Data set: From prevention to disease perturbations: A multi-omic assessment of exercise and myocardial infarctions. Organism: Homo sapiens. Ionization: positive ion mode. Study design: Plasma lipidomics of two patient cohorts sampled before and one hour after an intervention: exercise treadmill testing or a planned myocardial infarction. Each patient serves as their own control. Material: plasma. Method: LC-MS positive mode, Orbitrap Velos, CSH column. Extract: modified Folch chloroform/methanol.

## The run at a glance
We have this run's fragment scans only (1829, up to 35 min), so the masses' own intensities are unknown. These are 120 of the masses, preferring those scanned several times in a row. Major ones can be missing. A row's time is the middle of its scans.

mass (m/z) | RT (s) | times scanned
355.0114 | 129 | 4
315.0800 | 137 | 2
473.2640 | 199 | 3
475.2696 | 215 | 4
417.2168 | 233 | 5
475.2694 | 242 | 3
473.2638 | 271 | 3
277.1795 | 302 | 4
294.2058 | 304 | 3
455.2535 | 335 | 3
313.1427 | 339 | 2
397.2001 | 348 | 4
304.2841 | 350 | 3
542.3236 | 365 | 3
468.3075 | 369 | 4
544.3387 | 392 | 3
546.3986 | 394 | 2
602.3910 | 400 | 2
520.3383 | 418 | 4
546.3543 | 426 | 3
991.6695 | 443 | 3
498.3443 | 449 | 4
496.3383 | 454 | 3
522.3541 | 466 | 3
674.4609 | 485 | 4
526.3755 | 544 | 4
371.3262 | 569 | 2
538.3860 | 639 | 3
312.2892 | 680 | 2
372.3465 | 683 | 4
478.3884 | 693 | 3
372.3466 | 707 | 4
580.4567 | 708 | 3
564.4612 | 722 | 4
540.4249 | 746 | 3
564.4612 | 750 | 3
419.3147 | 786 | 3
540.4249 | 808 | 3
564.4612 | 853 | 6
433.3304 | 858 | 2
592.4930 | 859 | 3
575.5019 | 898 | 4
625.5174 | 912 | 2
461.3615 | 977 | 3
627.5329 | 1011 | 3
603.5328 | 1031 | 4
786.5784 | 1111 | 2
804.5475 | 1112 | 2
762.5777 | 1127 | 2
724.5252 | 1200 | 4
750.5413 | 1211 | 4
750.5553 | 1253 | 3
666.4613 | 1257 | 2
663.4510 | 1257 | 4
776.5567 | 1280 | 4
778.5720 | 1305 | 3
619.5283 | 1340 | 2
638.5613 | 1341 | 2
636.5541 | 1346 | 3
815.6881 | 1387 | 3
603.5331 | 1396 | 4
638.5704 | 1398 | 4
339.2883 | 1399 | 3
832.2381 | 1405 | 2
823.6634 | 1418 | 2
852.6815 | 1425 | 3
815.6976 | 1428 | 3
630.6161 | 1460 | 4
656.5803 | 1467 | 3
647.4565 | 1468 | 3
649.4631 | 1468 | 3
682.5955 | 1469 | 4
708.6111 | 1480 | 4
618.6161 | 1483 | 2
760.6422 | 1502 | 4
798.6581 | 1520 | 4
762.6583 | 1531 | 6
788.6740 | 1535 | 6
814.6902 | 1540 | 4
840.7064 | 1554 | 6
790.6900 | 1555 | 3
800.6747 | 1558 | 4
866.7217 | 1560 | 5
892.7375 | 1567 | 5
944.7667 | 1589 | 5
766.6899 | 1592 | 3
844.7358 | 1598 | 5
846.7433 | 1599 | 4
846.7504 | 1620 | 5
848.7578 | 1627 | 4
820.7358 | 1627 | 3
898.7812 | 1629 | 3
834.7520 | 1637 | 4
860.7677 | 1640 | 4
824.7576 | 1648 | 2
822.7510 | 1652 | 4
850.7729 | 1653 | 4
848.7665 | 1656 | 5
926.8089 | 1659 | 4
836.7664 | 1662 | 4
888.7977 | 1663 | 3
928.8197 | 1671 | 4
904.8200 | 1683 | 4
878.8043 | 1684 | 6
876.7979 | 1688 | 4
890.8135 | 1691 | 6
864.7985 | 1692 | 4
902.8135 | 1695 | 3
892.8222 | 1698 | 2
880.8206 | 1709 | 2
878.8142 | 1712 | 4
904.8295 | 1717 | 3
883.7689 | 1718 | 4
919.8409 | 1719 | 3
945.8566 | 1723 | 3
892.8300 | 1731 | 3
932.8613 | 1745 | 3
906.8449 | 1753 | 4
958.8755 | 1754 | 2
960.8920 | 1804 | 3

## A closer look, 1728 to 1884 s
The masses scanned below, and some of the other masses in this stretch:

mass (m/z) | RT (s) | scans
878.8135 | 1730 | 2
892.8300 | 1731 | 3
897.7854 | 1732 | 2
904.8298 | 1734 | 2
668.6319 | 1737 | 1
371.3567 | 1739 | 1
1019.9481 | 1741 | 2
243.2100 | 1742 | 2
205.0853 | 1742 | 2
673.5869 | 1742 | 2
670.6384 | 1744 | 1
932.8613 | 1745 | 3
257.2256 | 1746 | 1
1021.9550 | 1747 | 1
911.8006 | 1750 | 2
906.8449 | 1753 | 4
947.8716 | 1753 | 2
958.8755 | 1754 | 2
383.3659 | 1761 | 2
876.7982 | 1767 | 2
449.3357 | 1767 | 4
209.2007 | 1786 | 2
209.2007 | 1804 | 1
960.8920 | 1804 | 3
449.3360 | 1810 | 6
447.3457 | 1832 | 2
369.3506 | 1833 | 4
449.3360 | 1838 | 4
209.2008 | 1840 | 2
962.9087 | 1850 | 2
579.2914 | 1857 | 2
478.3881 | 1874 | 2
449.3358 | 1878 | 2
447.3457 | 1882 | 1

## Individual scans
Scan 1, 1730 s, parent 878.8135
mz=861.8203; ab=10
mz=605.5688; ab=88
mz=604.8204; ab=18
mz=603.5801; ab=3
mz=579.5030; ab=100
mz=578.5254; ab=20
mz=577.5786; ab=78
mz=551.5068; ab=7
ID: Tentative composition C55H108NO6+.

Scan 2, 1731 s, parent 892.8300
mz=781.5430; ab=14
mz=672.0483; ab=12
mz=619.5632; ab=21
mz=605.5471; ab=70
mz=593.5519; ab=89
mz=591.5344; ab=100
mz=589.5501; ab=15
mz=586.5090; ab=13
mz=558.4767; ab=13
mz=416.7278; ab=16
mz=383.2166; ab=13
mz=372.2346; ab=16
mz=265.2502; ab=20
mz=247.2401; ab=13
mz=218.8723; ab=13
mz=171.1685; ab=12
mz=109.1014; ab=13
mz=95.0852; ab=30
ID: Level 3: TG 53:1 | C56H106O6 | [M+NH4]+. Sum composition; the individual chains are not resolved.
Annotated peaks: 95.0852: C7H11+; 109.1014: C8H13+; 591.5344: C38H71O4+; 593.5519: C38H73O4+; 605.5471: C39H73O4+; 619.5632: C40H75O4+

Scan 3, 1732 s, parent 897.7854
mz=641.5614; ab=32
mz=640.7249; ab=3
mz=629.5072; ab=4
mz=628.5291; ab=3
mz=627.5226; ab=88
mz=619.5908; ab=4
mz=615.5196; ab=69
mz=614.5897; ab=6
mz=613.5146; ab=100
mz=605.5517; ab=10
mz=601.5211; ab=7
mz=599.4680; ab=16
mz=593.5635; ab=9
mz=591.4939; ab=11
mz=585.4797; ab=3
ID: Elutes with scan 2, and the two masses fit one molecule, C56H106O6, as [M+NH4]+ there and [M+Na]+ here. So this ion is probably C56H106NaO6+.

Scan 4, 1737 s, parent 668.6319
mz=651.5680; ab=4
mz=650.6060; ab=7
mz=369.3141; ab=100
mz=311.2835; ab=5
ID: Lipid CE 18:1 (C45H78O2, [M+NH4]+); chains and positions are not fixed. A better scan would help confirm this. Confidence 0.92.
Annotated peaks: 369.3141: C26H41O+

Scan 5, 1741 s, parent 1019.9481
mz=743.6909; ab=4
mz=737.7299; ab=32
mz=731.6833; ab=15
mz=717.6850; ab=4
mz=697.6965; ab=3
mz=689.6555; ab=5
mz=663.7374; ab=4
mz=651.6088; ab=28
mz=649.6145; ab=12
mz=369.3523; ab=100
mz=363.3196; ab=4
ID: C72H123O2+; most likely C72H122O2 as [M+H]+. No structure assigned. A better scan would help confirm this. Confidence 0.71.
Annotated peaks: 369.3523: C27H45+; 651.6088: C45H79O2+; 663.7374: C46H95O+; 689.6555: C49H85O+
Chance of each structure for C72H122O2 [M+H]+: CC(C)CCCC(C)C1CCC2C3CC=C4CC(CCCCCCCCC=CCCCCCCCC(=O)OC5CCC6(C)C(=CCC7C6CCC6(C)C(C(C)CCCC(C)C)CCC76)C5)CCC4(C)C3CCC12C, p=0.25; none of these, p=0.75

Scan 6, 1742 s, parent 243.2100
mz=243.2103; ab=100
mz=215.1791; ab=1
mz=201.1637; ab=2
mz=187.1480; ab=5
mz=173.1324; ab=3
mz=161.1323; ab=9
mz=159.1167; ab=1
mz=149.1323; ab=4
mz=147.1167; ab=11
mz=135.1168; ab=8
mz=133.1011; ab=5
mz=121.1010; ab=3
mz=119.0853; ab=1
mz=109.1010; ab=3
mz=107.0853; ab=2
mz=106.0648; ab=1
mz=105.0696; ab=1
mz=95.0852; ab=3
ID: Ion formula C18H27+; adduct and structure open. Confidence 1.00.
Annotated peaks: 95.0852: C7H11+; 105.0696: C8H9+; 107.0853: C8H11+; 109.1010: C8H13+; 119.0853: C9H11+; 121.1010: C9H13+; 133.1011: C10H13+; 135.1168: C10H15+; 147.1167: C11H15+; 149.1323: C11H17+; 159.1167: C12H15+; 161.1323: C12H17+; 173.1324: C13H17+; 187.1480: C14H19+; 201.1637: C15H21+; 215.1791: C16H23+; 243.2103: C18H27+ precursor

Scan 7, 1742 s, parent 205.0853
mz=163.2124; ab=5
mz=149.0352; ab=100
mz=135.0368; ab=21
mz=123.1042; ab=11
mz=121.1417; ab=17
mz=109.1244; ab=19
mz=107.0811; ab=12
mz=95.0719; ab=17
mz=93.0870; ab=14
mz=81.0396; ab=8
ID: Tentative composition C12H13O3+. A better scan would help confirm this. Some main peaks are unassigned, so the spectrum may be mixed.

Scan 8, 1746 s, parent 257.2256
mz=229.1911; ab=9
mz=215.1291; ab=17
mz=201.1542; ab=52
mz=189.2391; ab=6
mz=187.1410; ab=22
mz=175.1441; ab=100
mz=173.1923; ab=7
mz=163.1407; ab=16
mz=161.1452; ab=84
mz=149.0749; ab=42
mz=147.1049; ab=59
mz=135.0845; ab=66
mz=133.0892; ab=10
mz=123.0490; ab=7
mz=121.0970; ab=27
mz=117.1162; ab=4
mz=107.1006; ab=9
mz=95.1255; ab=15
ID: Ion formula C19H29+; adduct and structure open. A better scan would help confirm this. Some main peaks are unassigned, so the spectrum may be mixed.

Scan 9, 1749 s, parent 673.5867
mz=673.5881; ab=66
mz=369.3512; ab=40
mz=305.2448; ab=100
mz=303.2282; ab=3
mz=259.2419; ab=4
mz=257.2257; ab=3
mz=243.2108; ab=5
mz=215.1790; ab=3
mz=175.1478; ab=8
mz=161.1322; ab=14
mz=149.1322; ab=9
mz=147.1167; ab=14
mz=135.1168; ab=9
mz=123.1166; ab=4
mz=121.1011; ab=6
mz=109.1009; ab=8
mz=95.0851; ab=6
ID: C45H78NaO2+; most likely C45H78O2 as [M+Na]+. No structure assigned. Confidence 0.97.
Annotated peaks: 95.0851: C7H11+; 109.1009: C8H13+; 121.1011: C9H13+; 135.1168: C10H15+; 147.1167: C11H15+; 149.1322: C11H17+; 161.1322: C12H17+; 175.1478: C13H19+; 243.2108: C18H27+; 305.2448: C18H34NaO2+; 369.3512: C27H45+; 673.5881: C45H78NaO2+ precursor

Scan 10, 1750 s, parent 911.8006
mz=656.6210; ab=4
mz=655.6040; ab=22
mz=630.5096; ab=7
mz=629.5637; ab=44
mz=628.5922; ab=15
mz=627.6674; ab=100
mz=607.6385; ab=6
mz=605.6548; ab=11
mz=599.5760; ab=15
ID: Ion formula C57H108NaO6+; adduct and structure open. A better scan would help confirm this.

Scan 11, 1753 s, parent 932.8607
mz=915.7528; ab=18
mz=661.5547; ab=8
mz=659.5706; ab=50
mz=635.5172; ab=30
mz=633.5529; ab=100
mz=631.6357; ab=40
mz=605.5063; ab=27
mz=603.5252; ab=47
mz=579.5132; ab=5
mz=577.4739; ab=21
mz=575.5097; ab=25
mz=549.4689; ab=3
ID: Ion formula C59H114NO6+; adduct and structure open.

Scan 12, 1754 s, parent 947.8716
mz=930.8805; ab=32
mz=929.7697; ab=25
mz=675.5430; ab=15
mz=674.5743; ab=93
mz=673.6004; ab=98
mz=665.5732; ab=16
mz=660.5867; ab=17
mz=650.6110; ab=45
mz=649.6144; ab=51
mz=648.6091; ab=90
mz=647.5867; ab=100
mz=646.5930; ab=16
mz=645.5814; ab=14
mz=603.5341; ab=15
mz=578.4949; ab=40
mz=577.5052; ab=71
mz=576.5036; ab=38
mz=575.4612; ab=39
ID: Tentative composition C59H115N2O6+. A better scan would help confirm this.

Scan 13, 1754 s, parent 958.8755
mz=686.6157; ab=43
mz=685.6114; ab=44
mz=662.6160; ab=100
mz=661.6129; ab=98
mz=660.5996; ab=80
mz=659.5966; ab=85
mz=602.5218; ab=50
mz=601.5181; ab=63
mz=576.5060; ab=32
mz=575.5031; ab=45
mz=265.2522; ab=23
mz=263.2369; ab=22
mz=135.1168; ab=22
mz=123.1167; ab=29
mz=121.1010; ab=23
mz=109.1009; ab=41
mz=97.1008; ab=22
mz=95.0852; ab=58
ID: triacylglycerol; TG 58:3; C61H112O6; [M+NH4]+. Sum composition; the individual chains are not resolved.
Annotated peaks: 95.0852: C7H11+; 97.1008: C7H13+; 109.1009: C8H13+; 121.1010: C9H13+; 123.1167: C9H15+; 135.1168: C10H15+; 263.2369: C18H31O+; 265.2522: C18H33O+; 575.5031: C37H67O4+; 601.5181: C39H69O4+; 659.5966: C43H79O4+; 661.6129: C43H81O4+; 685.6114: C45H81O4+

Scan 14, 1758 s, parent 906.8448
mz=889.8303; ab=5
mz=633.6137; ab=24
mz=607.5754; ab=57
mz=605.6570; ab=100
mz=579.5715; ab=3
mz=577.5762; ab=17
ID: C57H112NO6+; most likely C57H108O6 as [M+NH4]+. No structure assigned. A better scan would help confirm this. Confidence 0.75.
Annotated peaks: 605.6570: C42H85O+

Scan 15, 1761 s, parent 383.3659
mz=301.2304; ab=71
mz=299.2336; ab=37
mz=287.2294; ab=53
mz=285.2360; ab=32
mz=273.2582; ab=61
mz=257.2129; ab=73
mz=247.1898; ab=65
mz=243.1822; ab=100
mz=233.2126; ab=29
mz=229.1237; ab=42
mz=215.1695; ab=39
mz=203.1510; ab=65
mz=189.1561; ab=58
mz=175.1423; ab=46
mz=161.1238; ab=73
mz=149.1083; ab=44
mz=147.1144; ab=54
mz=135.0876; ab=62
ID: Ion formula C28H47+; adduct and structure open. A better scan would help confirm this. Some main peaks are unassigned, so the spectrum may be mixed.

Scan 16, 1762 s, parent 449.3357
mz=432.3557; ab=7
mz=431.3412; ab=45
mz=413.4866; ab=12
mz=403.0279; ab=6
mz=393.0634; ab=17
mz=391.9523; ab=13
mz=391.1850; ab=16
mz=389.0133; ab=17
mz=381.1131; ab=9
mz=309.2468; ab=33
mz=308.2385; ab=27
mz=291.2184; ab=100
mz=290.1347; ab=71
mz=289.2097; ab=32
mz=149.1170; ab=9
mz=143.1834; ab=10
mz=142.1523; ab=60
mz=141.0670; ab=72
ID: Tentative composition C26H45N2O4+.

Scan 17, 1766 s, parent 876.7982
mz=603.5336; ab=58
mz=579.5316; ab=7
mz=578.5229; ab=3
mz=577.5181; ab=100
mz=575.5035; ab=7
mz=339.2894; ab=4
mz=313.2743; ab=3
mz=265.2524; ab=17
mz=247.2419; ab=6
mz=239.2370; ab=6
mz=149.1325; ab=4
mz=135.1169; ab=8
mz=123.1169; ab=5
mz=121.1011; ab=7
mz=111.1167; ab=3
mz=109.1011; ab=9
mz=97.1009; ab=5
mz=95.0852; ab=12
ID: [M+NH4]+ of TG 52:2, C55H102O6 (rule-based lipid annotation).
Annotated peaks: 95.0852: C7H11+; 97.1009: C7H13+; 109.1011: C8H13+; 121.1011: C9H13+; 123.1169: C9H15+; 135.1169: C10H15+; 149.1325: C11H17+; 239.2370: C16H31O+; 247.2419: C18H31+; 265.2524: C18H33O+; 575.5035: C37H67O4+; 577.5181: C37H69O4+; 579.5316: C37H71O4+; 603.5336: C39H71O4+

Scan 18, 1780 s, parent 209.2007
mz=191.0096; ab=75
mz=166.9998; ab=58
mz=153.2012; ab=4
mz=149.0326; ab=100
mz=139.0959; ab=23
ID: Ion formula C13H25N2+; adduct and structure open. A better scan would help confirm this. Some main peaks are unassigned, so the spectrum may be mixed.

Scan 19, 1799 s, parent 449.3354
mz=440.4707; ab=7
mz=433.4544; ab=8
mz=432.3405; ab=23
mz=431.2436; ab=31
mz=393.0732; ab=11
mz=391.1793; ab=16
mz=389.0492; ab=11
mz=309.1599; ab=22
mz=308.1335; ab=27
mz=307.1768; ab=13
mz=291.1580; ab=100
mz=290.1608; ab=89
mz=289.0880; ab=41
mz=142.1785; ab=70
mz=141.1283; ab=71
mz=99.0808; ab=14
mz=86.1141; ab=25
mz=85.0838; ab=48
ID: Tentative composition C26H45N2O4+. A better scan would help confirm this.

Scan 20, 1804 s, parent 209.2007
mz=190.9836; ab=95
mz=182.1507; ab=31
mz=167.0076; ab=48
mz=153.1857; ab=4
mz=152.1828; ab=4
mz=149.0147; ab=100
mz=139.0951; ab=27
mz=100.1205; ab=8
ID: Ion formula C13H25N2+; adduct and structure open. A better scan would help confirm this. Some main peaks are unassigned, so the spectrum may be mixed.

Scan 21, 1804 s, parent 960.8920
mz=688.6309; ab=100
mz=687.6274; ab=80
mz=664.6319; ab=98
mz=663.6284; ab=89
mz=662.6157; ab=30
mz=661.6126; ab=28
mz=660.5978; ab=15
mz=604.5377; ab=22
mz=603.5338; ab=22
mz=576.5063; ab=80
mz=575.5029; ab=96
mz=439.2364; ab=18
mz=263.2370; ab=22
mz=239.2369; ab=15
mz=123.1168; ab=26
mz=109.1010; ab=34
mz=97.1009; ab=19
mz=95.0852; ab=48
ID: triacylglycerol; TG 58:2; C61H114O6; [M+NH4]+.
Annotated peaks: 95.0852: C7H11+; 97.1009: C7H13+; 109.1010: C8H13+; 123.1168: C9H15+; 239.2369: C16H31O+; 263.2370: C18H31O+; 575.5029: C37H67O4+; 603.5338: C39H71O4+; 661.6126: C43H81O4+; 663.6284: C43H83O4+; 687.6274: C45H83O4+

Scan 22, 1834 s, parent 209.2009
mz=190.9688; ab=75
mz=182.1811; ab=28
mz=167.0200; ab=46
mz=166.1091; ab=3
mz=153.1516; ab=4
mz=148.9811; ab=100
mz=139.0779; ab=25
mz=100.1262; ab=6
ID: Reads as siloxane background ion. A better scan would help confirm this. Confidence 0.87.

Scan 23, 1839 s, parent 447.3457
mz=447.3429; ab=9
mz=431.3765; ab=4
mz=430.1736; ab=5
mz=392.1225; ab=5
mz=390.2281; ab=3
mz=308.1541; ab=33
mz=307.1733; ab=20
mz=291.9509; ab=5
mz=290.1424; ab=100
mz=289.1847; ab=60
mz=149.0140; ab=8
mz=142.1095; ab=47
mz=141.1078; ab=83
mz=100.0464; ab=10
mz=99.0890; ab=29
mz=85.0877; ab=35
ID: Tentative composition C28H47O4+. A better scan would help confirm this. Some main peaks are unassigned, so the spectrum may be mixed.

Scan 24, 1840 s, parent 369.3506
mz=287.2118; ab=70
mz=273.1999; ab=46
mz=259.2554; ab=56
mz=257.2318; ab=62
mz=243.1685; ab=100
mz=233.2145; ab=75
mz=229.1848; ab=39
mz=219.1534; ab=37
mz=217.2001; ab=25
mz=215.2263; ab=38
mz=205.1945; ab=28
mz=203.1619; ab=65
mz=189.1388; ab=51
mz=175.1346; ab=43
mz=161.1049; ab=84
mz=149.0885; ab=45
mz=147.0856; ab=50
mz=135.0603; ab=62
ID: Ion formula C27H45+; adduct and structure open. A better scan would help confirm this. Some main peaks are unassigned, so the spectrum may be mixed.

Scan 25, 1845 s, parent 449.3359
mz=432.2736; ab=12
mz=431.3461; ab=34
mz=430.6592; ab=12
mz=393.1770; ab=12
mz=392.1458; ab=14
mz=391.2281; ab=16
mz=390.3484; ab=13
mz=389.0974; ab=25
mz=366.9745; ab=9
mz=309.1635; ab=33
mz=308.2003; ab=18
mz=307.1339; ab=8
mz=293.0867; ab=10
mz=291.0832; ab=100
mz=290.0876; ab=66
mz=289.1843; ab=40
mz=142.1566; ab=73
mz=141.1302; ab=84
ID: Tentative composition C26H45N2O4+. A better scan would help confirm this. Some main peaks are unassigned, so the spectrum may be mixed.

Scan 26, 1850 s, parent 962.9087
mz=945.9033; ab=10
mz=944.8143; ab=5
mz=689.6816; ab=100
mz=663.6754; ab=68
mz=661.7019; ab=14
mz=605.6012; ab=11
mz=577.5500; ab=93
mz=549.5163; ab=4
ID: Ion formula C61H120NO6+; adduct and structure open. A better scan would help confirm this.

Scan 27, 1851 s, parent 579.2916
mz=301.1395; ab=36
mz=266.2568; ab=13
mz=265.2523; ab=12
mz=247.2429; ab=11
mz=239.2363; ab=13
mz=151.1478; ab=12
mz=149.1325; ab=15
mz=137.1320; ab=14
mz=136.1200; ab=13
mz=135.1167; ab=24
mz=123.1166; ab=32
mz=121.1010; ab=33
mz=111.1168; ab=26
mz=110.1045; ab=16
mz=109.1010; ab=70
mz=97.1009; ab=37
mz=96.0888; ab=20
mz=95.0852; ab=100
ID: Low-mass fragments fit 151.1478 C11H19+, 149.1325 C11H17+, 137.1320 C10H17+, 135.1167 C10H15+, 123.1166 C9H15+, 121.1010 C9H13+, 111.1168 C8H15+, 109.1010 C8H13+, 97.1009 C7H13+, 95.0852 C7H11+. Formula candidates: C27H48O11P+, score 0.23. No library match.

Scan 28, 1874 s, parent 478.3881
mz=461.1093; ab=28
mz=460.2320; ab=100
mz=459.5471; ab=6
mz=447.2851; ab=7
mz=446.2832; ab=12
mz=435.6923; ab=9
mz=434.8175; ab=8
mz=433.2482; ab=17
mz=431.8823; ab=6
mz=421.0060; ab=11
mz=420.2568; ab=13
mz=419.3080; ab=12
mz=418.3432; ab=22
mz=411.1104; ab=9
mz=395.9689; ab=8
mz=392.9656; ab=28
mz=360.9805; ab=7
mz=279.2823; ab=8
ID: Tentative composition C29H52NO4+. A better scan would help confirm this. Some main peaks are unassigned, so the spectrum may be mixed.

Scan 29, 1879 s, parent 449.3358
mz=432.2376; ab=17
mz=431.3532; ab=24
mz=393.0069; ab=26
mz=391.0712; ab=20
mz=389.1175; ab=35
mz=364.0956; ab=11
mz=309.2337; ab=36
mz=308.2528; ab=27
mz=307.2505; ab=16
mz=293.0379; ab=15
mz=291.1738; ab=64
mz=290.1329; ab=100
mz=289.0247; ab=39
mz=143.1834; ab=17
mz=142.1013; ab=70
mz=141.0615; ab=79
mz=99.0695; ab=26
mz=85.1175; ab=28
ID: Tentative composition C26H45N2O4+. A better scan would help confirm this. Some main peaks are unassigned, so the spectrum may be mixed.

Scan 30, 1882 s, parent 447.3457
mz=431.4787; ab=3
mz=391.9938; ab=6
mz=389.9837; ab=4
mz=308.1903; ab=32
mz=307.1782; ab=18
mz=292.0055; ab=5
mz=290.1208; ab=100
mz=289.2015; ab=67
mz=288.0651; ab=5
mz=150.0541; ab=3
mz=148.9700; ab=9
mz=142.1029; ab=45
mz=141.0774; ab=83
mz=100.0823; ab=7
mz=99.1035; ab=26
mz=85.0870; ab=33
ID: Tentative composition C28H47O4+. A better scan would help confirm this. Some main peaks are unassigned, so the spectrum may be mixed.

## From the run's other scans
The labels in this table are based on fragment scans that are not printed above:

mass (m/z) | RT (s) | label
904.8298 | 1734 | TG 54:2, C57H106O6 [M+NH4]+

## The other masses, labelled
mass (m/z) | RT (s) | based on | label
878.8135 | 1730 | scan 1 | tentatively C55H108NO6+
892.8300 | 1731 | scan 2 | TG 53:1, C56H106O6 [M+NH4]+
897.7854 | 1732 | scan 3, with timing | probably [M+Na]+ of the molecule that gives 892.8300 (TG 53:1)
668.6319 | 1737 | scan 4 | likely CE 18:1, C45H78O2 [M+NH4]+
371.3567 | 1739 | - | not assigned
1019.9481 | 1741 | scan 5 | probably C72H122O2 [M+H]+
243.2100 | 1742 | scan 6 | C18H27+
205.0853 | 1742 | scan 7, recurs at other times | tentatively C12H13O3+ (the spectrum may be mixed) (perhaps background, or a peak's tail)
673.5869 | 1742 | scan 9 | probably C45H78O2 [M+Na]+
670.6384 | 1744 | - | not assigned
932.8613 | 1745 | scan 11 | probably C59H114NO6+
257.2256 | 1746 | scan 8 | probably C19H29+ (the spectrum may be mixed)
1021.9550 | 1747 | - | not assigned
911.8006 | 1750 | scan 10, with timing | probably [M+Na]+ of the molecule that gives 906.8449 (C57H108O6)
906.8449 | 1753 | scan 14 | probably C57H108O6 [M+NH4]+
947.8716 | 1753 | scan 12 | tentatively C59H115N2O6+
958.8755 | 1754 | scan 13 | TG 58:3, C61H112O6 [M+NH4]+
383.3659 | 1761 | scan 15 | probably C28H47+ (the spectrum may be mixed)
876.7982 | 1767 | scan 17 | TG 52:2, C55H102O6 [M+NH4]+
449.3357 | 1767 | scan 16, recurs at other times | tentatively C26H45N2O4+ (perhaps background, or a peak's tail)
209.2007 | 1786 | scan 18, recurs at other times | probably C13H25N2+ (the spectrum may be mixed) (perhaps background, or a peak's tail)
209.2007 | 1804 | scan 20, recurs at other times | probably C13H25N2+ (the spectrum may be mixed) (perhaps background, or a peak's tail)
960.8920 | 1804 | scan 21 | TG 58:2, C61H114O6 [M+NH4]+
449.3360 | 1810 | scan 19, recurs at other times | tentatively C26H45N2O4+ (perhaps background, or a peak's tail)
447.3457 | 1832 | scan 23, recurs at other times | tentatively C28H47O4+ (the spectrum may be mixed) (perhaps background, or a peak's tail)
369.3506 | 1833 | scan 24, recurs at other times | probably C27H45+ (the spectrum may be mixed) (perhaps background, or a peak's tail)
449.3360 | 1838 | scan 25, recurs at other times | tentatively C26H45N2O4+ (the spectrum may be mixed) (perhaps background, or a peak's tail)
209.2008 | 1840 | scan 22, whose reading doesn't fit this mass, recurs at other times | not assigned (perhaps background, or a peak's tail)
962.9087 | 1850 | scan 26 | probably C61H120NO6+
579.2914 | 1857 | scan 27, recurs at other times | not assigned (perhaps background, or a peak's tail)
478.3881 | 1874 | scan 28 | tentatively C29H52NO4+ (the spectrum may be mixed)
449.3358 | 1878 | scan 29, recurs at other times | tentatively C26H45N2O4+ (the spectrum may be mixed) (perhaps background, or a peak's tail)
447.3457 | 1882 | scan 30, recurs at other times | tentatively C28H47O4+ (the spectrum may be mixed) (perhaps background, or a peak's tail)

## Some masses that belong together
- At 1731 s, 2 masses probably come from one molecule, TG 53:1 (C56H106O6): 892.8300 [M+NH4]+ and 897.7854 [M+Na]+.
- At 1753 s, 2 masses probably come from one molecule, C57H108O6: 906.8449 [M+NH4]+ and 911.8006 [M+Na]+.